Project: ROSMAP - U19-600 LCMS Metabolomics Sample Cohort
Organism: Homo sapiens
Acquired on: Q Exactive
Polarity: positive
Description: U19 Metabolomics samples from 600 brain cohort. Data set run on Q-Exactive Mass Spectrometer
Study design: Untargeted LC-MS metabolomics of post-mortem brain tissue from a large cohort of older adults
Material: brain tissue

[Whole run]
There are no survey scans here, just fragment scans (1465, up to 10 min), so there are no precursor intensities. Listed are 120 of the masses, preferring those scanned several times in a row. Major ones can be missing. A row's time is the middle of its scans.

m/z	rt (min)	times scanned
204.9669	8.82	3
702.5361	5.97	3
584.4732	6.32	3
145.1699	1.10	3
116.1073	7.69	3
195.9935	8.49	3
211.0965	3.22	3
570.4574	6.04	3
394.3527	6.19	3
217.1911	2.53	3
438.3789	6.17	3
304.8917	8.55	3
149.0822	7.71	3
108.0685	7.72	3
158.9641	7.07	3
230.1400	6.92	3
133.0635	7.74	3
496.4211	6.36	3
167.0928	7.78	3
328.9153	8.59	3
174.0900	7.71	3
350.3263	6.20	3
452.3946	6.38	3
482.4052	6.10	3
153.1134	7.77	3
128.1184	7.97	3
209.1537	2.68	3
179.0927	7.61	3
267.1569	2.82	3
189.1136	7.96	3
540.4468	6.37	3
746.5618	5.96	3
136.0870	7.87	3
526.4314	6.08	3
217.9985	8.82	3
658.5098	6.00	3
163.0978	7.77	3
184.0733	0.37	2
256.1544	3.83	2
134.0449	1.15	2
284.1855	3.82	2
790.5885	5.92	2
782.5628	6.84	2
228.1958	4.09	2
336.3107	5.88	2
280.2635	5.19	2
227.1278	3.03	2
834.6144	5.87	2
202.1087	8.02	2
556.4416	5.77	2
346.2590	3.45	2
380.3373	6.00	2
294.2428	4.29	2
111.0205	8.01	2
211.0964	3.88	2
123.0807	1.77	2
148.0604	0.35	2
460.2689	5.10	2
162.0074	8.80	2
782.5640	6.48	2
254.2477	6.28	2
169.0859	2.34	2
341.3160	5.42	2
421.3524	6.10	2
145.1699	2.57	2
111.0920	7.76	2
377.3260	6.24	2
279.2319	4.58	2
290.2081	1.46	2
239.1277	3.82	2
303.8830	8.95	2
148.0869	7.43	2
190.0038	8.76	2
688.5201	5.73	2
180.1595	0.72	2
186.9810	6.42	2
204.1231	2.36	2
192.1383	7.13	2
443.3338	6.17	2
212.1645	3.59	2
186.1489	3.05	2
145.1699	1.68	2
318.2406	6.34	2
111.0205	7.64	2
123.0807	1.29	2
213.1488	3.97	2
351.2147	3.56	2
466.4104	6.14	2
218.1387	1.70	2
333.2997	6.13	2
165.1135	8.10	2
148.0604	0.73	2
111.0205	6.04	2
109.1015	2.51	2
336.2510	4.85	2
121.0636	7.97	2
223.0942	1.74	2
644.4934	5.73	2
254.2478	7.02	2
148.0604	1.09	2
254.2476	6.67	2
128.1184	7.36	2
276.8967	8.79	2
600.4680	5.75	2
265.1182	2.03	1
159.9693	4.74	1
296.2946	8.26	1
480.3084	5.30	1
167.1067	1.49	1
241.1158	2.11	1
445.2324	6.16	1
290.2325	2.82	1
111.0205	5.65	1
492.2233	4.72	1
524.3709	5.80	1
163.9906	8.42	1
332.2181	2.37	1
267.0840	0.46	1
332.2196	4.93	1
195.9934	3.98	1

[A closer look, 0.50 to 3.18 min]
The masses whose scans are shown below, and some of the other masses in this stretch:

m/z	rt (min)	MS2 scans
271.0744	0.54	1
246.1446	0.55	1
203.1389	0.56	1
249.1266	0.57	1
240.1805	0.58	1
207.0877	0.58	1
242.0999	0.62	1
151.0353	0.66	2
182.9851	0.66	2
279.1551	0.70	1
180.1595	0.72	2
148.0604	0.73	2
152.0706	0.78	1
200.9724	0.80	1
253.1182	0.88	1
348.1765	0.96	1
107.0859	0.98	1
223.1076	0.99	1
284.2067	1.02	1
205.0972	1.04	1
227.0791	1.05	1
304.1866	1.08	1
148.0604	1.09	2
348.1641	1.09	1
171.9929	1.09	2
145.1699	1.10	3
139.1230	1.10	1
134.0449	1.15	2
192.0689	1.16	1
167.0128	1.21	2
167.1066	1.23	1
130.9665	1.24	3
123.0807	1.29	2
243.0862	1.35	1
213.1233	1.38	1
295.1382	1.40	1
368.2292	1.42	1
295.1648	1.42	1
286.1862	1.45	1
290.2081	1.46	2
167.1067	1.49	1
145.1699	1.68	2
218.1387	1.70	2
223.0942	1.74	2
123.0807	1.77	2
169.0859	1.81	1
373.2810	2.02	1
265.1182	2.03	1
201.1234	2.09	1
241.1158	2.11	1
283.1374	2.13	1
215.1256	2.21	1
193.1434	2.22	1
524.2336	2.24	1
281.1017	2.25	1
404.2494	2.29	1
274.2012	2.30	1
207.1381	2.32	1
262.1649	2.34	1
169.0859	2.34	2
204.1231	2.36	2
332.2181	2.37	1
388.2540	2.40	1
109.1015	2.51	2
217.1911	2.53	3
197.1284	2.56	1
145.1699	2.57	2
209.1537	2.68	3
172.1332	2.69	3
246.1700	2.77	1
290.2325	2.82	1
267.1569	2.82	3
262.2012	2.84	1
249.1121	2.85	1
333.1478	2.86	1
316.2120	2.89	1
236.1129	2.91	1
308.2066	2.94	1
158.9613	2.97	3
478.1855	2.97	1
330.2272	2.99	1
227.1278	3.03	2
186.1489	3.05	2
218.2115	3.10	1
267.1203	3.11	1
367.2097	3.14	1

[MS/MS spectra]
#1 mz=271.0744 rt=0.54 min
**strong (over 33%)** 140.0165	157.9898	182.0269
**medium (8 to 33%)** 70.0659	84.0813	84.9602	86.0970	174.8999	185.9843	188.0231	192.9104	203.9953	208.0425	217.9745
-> Tentatively 3-(Cystein-S-yl)paracetamol, CC(=O)Nc1ccc(O)c(SCC(N)C(=O)O)c1 (C11H14N2O4S, [M+H]+). (p = 0.65). Class: Carboxylic acids and derivatives.
Ranked candidates for C11H14N2O4S [M+H]+:
- 3-(Cystein-S-yl)paracetamol, CC(=O)Nc1ccc(O)c(SCC(N)C(=O)O)c1 0.65
- CC(=O)Nc1ccc(O)cc1SCC(N)C(=O)O 0.03
- not listed 0.32
Fragment ions:
- 70.0659: C4H8N+
- 84.0813: C5H10N+
- 86.0970: C5H12N+
- 140.0165: C6H6NOS+
- 182.0269: C8H8NO2S+ (C3H7NO2 lost)
- 208.0425: C10H10NO2S+ (CH5NO2 lost)

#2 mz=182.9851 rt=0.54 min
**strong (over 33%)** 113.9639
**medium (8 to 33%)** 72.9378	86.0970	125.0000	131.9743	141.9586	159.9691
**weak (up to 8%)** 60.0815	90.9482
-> Reads as inorganic or metal-containing ion. (p = 0.80)

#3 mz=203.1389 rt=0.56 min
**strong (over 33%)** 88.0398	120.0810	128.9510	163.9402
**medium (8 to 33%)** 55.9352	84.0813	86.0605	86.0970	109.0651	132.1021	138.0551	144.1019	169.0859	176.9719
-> The ion is C9H19N2O3+. (p = 1.00).
Fragment ions:
- 84.0813: C5H10N+
- 86.0605: C4H8NO+
- 86.0970: C5H12N+
- 88.0398: C3H6NO2+
- 109.0651: C7H9O+
- 120.0810: C8H10N+
- 132.1021: C6H14NO2+ (C3H5NO lost)
- 144.1019: C7H14NO2+ (C2H5NO lost)

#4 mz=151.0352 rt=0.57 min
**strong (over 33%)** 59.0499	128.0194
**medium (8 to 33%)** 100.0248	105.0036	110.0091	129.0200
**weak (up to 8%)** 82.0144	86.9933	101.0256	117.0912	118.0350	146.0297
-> Reads as magnesium adduct ion (MgC5H7N2O2+). A better scan would help confirm this. (p = 0.77)

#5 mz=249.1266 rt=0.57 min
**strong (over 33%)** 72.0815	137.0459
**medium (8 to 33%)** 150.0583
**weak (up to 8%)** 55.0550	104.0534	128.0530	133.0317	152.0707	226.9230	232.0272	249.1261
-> [M+H]+ of C10H20N2O3S; probably CSCCC(NC(=O)C(N)C(C)C)C(=O)O or a near isomer. (p = 0.75). Class: Carboxylic acids and derivatives.
Fragment ions:
- 55.0550: C4H7+
- 72.0815: C4H10N+
- 128.0530: C6H10NS+
- 133.0317: C5H9O2S+
- 150.0583: C5H12NO2S+ (C5H9NO lost)
- 152.0707: C8H10NO2+
- 249.1261: precursor

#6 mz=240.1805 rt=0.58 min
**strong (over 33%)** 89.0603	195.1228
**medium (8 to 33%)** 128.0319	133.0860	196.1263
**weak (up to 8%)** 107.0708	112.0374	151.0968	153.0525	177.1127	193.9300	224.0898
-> Likely 3,6,9,12-Tetraoxatetradecan-1-ol, CCOCCOCCOCCOCCO (C10H22O5, [M+NH4]+). (p = 0.72). Class: Organooxygen compounds.
Ranked candidates for C10H22O5 [M+NH4]+:
- 3,6,9,12-Tetraoxatetradecan-1-ol, CCOCCOCCOCCOCCO 0.72
- not listed 0.28
Fragment ions:
- 89.0603: C4H9O2+
- 107.0708: C4H11O3+ (piece *OCCOCCO)
- 151.0968: C6H15O4+ (piece *OCCOCCOCCO)
- 177.1127: C8H17O4+
- 195.1228: C8H19O5+ (C2H7N lost)

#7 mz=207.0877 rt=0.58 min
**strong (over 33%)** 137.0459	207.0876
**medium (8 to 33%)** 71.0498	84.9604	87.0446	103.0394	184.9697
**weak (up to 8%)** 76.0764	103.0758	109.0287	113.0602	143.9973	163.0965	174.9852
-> C9H11N4O2+; most likely C9H10N4O2 as [M+H]+. No structure assigned. (p = 0.80).
Ranked candidates for C9H10N4O2 [M+H]+:
- CC(=O)CCn1cnc2c(=O)[nH]cnc21 (in silico) 0.09
- CC(=O)CCn1cnc2nc[nH]c(=O)c21 (in silico) 0.05
- 9-(oxolan-2-yl)-1H-purin-6-one, O=c1[nH]cnc2c1ncn2C1CCCO1 0.04
- 9-[(Z)-4-hydroxybut-2-enyl]-1H-purin-6-one, O=c1[nH]cnc2c1ncn2CC=CCO 0.03
- not listed 0.79
Fragment ions:
- 71.0498: C4H7O+
- 87.0446: C4H7O2+
- 109.0287: C6H5O2+ (C3H6N4 lost)
- 113.0602: C6H9O2+ (C3H2N4 lost)
- 137.0459: C5H5N4O+ (C4H6O lost)
- 207.0876: precursor

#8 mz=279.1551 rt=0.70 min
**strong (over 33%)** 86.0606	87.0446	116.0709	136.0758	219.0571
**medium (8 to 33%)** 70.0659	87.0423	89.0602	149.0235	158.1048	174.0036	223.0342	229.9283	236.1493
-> The ion is C11H23N2O6+. Another ion of the same compound would help confirm this. (p = 0.96).
Fragment ions:
- 70.0659: C4H8N+
- 86.0606: C4H8NO+
- 87.0446: C4H7O2+
- 89.0602: C4H9O2+
- 116.0709: C5H10NO2+
- 136.0758: C8H10NO+
- 149.0235: C8H5O3+
- 236.1493: C10H22NO5+ (HNCO lost)

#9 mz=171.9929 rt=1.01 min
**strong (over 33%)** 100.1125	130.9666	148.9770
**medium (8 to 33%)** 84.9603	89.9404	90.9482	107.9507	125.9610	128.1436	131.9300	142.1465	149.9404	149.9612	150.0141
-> Reads as inorganic or metal-containing ion. (p = 0.80)

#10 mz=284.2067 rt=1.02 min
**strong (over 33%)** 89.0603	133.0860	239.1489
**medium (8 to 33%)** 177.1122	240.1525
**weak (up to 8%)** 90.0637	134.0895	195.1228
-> Tentatively 3,6,9,12,15-Pentaoxaheptadecan-1-ol, CCOCCOCCOCCOCCOCCO (C12H26O6, [M+NH4]+). (p = 0.55). Class: Organooxygen compounds.
Ranked candidates for C12H26O6 [M+NH4]+:
- 3,6,9,12,15-Pentaoxaheptadecan-1-ol, CCOCCOCCOCCOCCOCCO 0.55
- not listed 0.45
Fragment ions:
- 89.0603: C4H9O2+
- 133.0860: C6H13O3+
- 195.1228: C8H19O5+ (C4H11NO lost)
- 239.1489: C10H23O6+ (C2H7N lost)

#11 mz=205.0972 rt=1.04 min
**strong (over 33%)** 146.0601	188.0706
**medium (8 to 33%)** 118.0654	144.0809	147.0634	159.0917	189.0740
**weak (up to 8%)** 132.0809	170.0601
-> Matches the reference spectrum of Tryptophan. Formula C11H12N2O2, ion [M+H]+, structure NC(Cc1c[nH]c2ccccc12)C(=O)O. Could also be O=C(O)CNCc1c[nH]c2ccccc12. Compound class: Organoheterocyclic compounds / Indoles and derivatives.
Fragment ions:
- 118.0654: C8H8N+ (C3H5NO2 lost)
- 132.0809: C9H10N+ (C2H3NO2 lost)
- 144.0809: C10H10N+ (CH3NO2 lost)
- 146.0601: C9H8NO+ (C2H5NO lost)
- 159.0917: C10H11N2+ (CH2O2 lost)
- 170.0601: C11H8NO+ (H2O + NH3 lost)
- 188.0706: C11H10NO2+ (NH3 lost)

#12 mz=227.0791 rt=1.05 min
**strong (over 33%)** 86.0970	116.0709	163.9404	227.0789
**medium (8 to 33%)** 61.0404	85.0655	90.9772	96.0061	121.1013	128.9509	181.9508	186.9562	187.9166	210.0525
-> Appears at about the same time as scan 11, and together they fit one molecule, C11H12N2O2, as [M+H]+ there and [M+Na]+ here. Tentatively Tryptophan, NC(Cc1c[nH]c2ccccc12)C(=O)O (C11H12N2O2, [M+Na]+).

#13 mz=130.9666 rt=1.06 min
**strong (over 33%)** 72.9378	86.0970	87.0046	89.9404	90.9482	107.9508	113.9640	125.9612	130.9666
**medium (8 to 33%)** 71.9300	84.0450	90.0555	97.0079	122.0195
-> Reads as iron adduct ion (FeC2H5NO2+). (p = 0.97)

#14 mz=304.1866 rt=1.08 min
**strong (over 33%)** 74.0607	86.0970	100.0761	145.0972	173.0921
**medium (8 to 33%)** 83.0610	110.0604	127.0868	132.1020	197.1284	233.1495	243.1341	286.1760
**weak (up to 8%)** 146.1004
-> Tentatively Ala-Thr-Leu, CC(C)CC(NC(=O)C(NC(=O)C(C)N)C(C)O)C(=O)O or a related isomer (C13H25N3O5, [M+H]+). (p = 0.50). Class: Polypeptides.
Ranked candidates for C13H25N3O5 [M+H]+:
- Ala-Thr-Leu, CC(C)CC(NC(=O)C(NC(=O)C(C)N)C(C)O)C(=O)O 0.27
- Ala-Thr-Ile, CCC(C)C(NC(=O)C(NC(=O)C(C)N)C(C)O)C(=O)O 0.07
- not listed 0.66
Fragment ions:
- 74.0607: C3H8NO+
- 83.0610: C4H7N2+
- 86.0970: C5H12N+
- 100.0761: C5H10NO+
- 110.0604: C6H8NO+
- 127.0868: C6H11N2O+
- 132.1020: C6H14NO2+
- 145.0972: C6H13N2O2+
- 173.0921: C7H13N2O3+
- 197.1284: C10H17N2O2+
- 233.1495: C10H21N2O4+ (C3H5NO lost)
- 243.1341: C11H19N2O4+ (C2H7NO lost)
- 286.1760: C13H24N3O4+ (H2O lost)

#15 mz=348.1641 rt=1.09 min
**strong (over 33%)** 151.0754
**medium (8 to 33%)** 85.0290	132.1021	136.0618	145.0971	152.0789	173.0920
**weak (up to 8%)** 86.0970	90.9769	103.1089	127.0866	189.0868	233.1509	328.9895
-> C15H26NO8+; most likely C15H22O8 as [M+NH4]+. No structure assigned. (p = 0.77).
Fragment ions:
- 85.0290: C4H5O2+
- 151.0754: C9H11O2+

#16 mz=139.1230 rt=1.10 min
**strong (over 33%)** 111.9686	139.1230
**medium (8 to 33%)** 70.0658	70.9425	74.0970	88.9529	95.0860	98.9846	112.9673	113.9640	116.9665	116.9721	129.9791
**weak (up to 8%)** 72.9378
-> Best ion formula, uncertain: C8H15N2+. Another ion of the same compound would help confirm this. Much of the strong signal is not assigned to this ion.

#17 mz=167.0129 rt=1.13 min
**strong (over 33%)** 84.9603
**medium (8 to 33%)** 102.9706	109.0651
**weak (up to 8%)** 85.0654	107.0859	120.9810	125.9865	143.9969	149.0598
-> Reads as inorganic or metal-containing ion. (p = 0.80)

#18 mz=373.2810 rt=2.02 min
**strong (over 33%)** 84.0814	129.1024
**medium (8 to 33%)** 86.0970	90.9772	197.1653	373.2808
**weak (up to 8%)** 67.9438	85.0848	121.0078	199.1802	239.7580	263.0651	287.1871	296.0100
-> Tentatively Leu-Lys-Leu, CC(C)CC(N)C(=O)NC(CCCCN)C(=O)NC(CC(C)C)C(=O)O or a related isomer (C18H36N4O4, [M+H]+). (p = 0.52). Class: Polypeptides.
Fragment ions:
- 84.0814: C5H10N+
- 86.0970: C5H12N+
- 129.1024: C6H13N2O+
- 197.1653: C11H21N2O+
- 199.1802: C11H23N2O+
- 373.2808: precursor

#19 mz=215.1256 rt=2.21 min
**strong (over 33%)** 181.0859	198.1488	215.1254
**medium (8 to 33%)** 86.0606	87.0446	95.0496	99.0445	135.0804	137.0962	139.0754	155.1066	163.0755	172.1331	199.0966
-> The ion is C9H20NaO4+. Another ion of the same compound would help confirm this. Much of the strong signal is not assigned to this ion.

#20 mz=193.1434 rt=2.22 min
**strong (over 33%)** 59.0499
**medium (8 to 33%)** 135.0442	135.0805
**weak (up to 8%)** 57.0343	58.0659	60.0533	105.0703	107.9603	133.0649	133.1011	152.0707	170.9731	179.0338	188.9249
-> C9H21O4+; most likely C9H20O4 as [M+H]+. No structure assigned. (p = 0.93). Class: Organooxygen compounds.
Ranked candidates for C9H20O4 [M+H]+:
- 2-[2-(2-hydroxypropoxy)propoxy]propan-1-ol, CC(O)COC(C)COC(C)CO 0.11
- not listed 0.89
Fragment ions:
- 57.0343: C3H5O+
- 59.0499: C3H7O+

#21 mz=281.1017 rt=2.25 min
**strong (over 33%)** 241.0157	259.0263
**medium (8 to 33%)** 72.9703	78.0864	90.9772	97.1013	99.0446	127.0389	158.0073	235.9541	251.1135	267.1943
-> The ion is C14H17O6+. A better scan would help confirm this. Much of the strong signal is not assigned to this ion.

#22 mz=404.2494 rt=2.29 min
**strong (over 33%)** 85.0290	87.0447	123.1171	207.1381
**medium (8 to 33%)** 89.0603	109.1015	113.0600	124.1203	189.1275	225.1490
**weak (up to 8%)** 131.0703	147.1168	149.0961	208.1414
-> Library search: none. Formula: undetermined. By mass alone: 149.0961 C10H13O+, 147.1168 C11H15+, 131.0703 C6H11O3+, 123.1171 C9H15+, 113.0600 C6H9O2+, 109.1015 C8H13+, 89.0603 C4H9O2+, 87.0447 C4H7O2+, 85.0290 C4H5O2+.

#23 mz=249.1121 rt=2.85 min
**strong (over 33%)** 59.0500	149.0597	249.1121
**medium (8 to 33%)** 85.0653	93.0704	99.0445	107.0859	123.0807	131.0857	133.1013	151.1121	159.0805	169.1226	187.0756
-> The ion is C14H17O4+. (p = 0.99).
Fragment ions:
- 59.0500: C3H7O+
- 85.0653: C5H9O+
- 93.0704: C7H9+
- 99.0445: C5H7O2+
- 107.0859: C8H11+
- 123.0807: C8H11O+
- 131.0857: C10H11+
- 133.1013: C10H13+
- 149.0597: C9H9O2+
- 151.1121: C10H15O+ (C4H2O3 lost)
- 159.0805: C11H11O+ (C3H6O3 lost)
- 187.0756: C12H11O2+ (C2H6O2 lost)
- 249.1121: precursor

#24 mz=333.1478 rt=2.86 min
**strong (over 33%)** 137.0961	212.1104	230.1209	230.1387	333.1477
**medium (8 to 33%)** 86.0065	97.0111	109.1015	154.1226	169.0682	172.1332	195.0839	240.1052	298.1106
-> C14H25N2O5S+; most likely C14H24N2O5S as [M+H]+. No structure assigned. (p = 0.91). Class: Carboxylic acids and derivatives.
Ranked candidates for C14H24N2O5S [M+H]+:
- O=C(O)CCCCCCCC1NC(C(=O)NCC(=O)O)CS1 (in silico) 0.17
- not listed 0.83
Fragment ions:
- 86.0065: C3H4NS+
- 97.0111: C5H5S+
- 109.1015: C8H13+
- 137.0961: C9H13O+
- 154.1226: C9H16NO+
- 169.0682: C9H13OS+
- 172.1332: C9H18NO2+
- 195.0839: C11H15OS+
- 212.1104: C11H18NOS+
- 230.1209: C11H20NO2S+
- 230.1387: C11H20NO4+
- 240.1052: C12H18NO2S+ (C2H7NO3 lost)
- 298.1106: C14H20NO4S+ (H2O + NH3 lost)
- 333.1477: precursor

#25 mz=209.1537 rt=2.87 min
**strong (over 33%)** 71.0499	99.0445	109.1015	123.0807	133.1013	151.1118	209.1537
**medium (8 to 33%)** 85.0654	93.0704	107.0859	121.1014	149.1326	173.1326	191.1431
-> The ion is C13H21O2+. (p = 1.00).
Fragment ions:
- 71.0499: C4H7O+
- 85.0654: C5H9O+
- 93.0704: C7H9+
- 99.0445: C5H7O2+
- 107.0859: C8H11+
- 109.1015: C8H13+
- 121.1014: C9H13+ (C4H8O2 lost)
- 123.0807: C8H11O+ (C5H10O lost)
- 133.1013: C10H13+ (C3H8O2 lost)
- 149.1326: C11H17+ (C2H4O2 lost)
- 151.1118: C10H15O+ (C3H6O lost)
- 173.1326: C13H17+ (2 H2O lost)
- 191.1431: C13H19O+ (H2O lost)
- 209.1537: precursor

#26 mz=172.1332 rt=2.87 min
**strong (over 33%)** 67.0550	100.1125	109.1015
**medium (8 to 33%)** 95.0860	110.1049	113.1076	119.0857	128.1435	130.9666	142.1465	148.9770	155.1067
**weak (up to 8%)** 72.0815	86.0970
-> The ion is C9H18NO2+. (p = 1.00).
Fragment ions:
- 67.0550: C5H7+
- 95.0860: C7H11+ (C2H7NO2 lost)
- 109.1015: C8H13+ (CH5NO2 lost)
- 119.0857: C9H11+ (2 H2O + NH3 lost)
- 155.1067: C9H15O2+ (NH3 lost)

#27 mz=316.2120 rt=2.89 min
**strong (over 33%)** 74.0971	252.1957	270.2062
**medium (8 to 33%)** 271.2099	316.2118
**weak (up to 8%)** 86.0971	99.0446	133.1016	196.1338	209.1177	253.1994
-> The ion is C16H30NO5+. (p = 0.98).
Fragment ions:
- 74.0971: C4H12N+
- 86.0971: C5H12N+
- 99.0446: C5H7O2+
- 252.1957: C15H26NO2+ (CH2O2 + H2O lost)
- 270.2062: C15H28NO3+ (CH2O2 lost)
- 316.2118: precursor

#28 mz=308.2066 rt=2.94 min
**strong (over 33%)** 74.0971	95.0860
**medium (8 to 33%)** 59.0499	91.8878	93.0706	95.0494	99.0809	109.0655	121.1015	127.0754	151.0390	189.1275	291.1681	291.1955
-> The ion is C14H30NO6+. A better scan would help confirm this. (p = 0.92).
Fragment ions:
- 59.0499: C3H7O+
- 93.0706: C7H9+
- 95.0494: C6H7O+
- 95.0860: C7H11+
- 99.0809: C6H11O+
- 109.0655: C7H9O+
- 121.1015: C9H13+
- 127.0754: C7H11O2+
- 151.0390: C8H7O3+
- 189.1275: C13H17O+

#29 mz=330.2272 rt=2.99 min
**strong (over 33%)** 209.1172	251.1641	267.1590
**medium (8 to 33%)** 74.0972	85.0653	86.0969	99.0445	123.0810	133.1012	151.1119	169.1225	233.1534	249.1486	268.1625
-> C17H32NO5+; most likely C17H28O5 as [M+NH4]+. No structure assigned. (p = 0.82).
Ranked candidates for C17H28O5 [M+NH4]+:
- Arteether, CCOC1OC2OC3(C)CCC4C(C)CCC(C1C)C24OO3 0.22
- not listed 0.78
Fragment ions:
- 85.0653: C5H9O+
- 99.0445: C5H7O2+
- 123.0810: C8H11O+
- 133.1012: C10H13+
- 151.1119: C10H15O+
- 169.1225: C10H17O2+
- 233.1534: C15H21O2+
- 249.1486: C15H21O3+
- 251.1641: C15H23O3+
- 267.1590: C15H23O4+

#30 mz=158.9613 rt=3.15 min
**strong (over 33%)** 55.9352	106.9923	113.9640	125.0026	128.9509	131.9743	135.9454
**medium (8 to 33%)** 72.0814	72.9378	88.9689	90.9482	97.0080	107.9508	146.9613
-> Reads as salt cluster ion. (p = 0.80)

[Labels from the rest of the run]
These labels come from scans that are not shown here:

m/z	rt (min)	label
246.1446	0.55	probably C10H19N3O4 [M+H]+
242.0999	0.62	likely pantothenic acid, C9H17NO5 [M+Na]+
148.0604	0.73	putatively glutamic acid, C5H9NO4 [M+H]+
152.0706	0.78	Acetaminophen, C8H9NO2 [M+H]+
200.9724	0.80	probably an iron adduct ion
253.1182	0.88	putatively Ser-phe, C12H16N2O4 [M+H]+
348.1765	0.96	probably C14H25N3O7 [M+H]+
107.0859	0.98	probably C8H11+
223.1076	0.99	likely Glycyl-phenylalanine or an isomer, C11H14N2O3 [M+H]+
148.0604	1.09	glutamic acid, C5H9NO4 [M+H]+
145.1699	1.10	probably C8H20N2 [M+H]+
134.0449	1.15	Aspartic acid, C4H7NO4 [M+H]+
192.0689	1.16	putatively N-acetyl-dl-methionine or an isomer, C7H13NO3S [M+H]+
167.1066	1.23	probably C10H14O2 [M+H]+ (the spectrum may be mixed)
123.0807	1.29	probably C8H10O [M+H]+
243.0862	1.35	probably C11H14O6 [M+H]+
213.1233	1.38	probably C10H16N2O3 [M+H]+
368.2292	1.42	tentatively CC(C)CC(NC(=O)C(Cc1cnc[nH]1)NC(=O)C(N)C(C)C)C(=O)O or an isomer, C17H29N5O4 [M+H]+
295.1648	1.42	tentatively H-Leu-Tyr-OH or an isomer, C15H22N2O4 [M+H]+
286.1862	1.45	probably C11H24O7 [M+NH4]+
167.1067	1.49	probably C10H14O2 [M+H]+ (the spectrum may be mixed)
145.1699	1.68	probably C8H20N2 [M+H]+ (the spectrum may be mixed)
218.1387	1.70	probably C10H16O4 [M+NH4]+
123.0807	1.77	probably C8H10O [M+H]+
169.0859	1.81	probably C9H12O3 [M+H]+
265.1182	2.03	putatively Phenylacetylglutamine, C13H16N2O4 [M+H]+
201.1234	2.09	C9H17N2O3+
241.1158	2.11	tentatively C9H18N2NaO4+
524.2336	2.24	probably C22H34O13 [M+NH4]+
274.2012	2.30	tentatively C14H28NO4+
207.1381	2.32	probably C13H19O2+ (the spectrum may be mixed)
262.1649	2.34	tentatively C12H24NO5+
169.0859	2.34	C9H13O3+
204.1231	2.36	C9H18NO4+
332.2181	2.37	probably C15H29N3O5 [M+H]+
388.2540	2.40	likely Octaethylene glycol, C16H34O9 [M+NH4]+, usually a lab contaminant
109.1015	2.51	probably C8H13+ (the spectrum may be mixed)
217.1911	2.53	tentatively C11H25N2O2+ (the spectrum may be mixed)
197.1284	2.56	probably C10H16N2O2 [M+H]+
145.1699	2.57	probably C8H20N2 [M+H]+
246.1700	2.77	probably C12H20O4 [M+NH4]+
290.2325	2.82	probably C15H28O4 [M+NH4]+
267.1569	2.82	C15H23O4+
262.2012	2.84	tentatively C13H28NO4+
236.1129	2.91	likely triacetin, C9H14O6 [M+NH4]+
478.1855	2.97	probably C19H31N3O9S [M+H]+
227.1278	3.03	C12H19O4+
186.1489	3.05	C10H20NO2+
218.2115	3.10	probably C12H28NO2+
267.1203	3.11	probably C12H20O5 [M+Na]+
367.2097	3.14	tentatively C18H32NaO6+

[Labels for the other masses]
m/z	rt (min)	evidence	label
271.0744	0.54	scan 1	tentatively 3-(Cystein-S-yl)paracetamol, C11H14N2O4S [M+H]+
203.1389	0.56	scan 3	C9H19N2O3+
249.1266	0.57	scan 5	likely CSCCC(NC(=O)C(N)C(C)C)C(=O)O or an isomer, C10H20N2O3S [M+H]+
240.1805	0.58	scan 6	likely 3,6,9,12-Tetraoxatetradecan-1-ol, C10H22O5 [M+NH4]+, usually a lab contaminant
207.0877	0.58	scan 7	probably C9H10N4O2 [M+H]+
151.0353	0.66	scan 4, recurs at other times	probably a magnesium adduct ion (perhaps background, or a peak's tail)
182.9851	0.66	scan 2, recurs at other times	probably an inorganic or metal-containing ion (perhaps background, or a peak's tail)
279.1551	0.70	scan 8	probably C11H23N2O6+
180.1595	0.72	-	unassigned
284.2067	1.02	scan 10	tentatively 3,6,9,12,15-Pentaoxaheptadecan-1-ol, C12H26O6 [M+NH4]+, usually a lab contaminant
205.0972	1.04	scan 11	putatively Tryptophan or an isomer, C11H12N2O2 [M+H]+
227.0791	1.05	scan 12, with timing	probably [M+Na]+ of the molecule that gives 205.0972 (putatively Tryptophan or an isomer)
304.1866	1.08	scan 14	tentatively Ala-Thr-Leu or an isomer, C13H25N3O5 [M+H]+
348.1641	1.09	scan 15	probably C15H22O8 [M+NH4]+
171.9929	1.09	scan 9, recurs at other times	probably an inorganic or metal-containing ion (perhaps background, or a peak's tail)
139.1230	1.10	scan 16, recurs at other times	tentatively C8H15N2+ (the spectrum may be mixed) (perhaps background, or a peak's tail)
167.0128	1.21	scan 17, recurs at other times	probably an inorganic or metal-containing ion (perhaps background, or a peak's tail)
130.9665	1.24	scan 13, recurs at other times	probably an iron adduct ion (perhaps background, or a peak's tail)
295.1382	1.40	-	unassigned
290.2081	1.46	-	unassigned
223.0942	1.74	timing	probably [M+Na]+ of the molecule that gives 218.1387 (C10H16O4)
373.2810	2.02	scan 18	tentatively Leu-Lys-Leu or an isomer, C18H36N4O4 [M+H]+
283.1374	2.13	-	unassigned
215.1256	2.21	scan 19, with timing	probably [M+Na]+ of the molecule that gives 193.1434 (C9H20O4)
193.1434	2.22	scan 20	probably C9H20O4 [M+H]+
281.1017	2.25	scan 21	probably C14H17O6+ (the spectrum may be mixed)
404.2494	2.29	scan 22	unassigned
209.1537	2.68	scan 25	C13H21O2+
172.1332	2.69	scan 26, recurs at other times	C9H18NO2+ (perhaps background, or a peak's tail)
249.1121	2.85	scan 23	C14H17O4+
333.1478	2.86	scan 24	probably C14H24N2O5S [M+H]+
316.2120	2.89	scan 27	C16H30NO5+
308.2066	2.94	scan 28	probably C14H30NO6+
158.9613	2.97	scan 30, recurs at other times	probably a salt cluster ion (perhaps background, or a peak's tail)
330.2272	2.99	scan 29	probably C17H28O5 [M+NH4]+

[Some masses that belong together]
- At 1.04 min, 2 masses probably come from one molecule, putatively Tryptophan or an isomer (C11H12N2O2): 205.0972 [M+H]+ and 227.0791 [M+Na]+.
- At 1.70 min, 2 masses probably come from one molecule, C10H16O4: 218.1387 [M+NH4]+ and 223.0942 [M+Na]+.
- At 2.22 min, 2 masses probably come from one molecule, C9H20O4: 193.1434 [M+H]+ and 215.1256 [M+Na]+.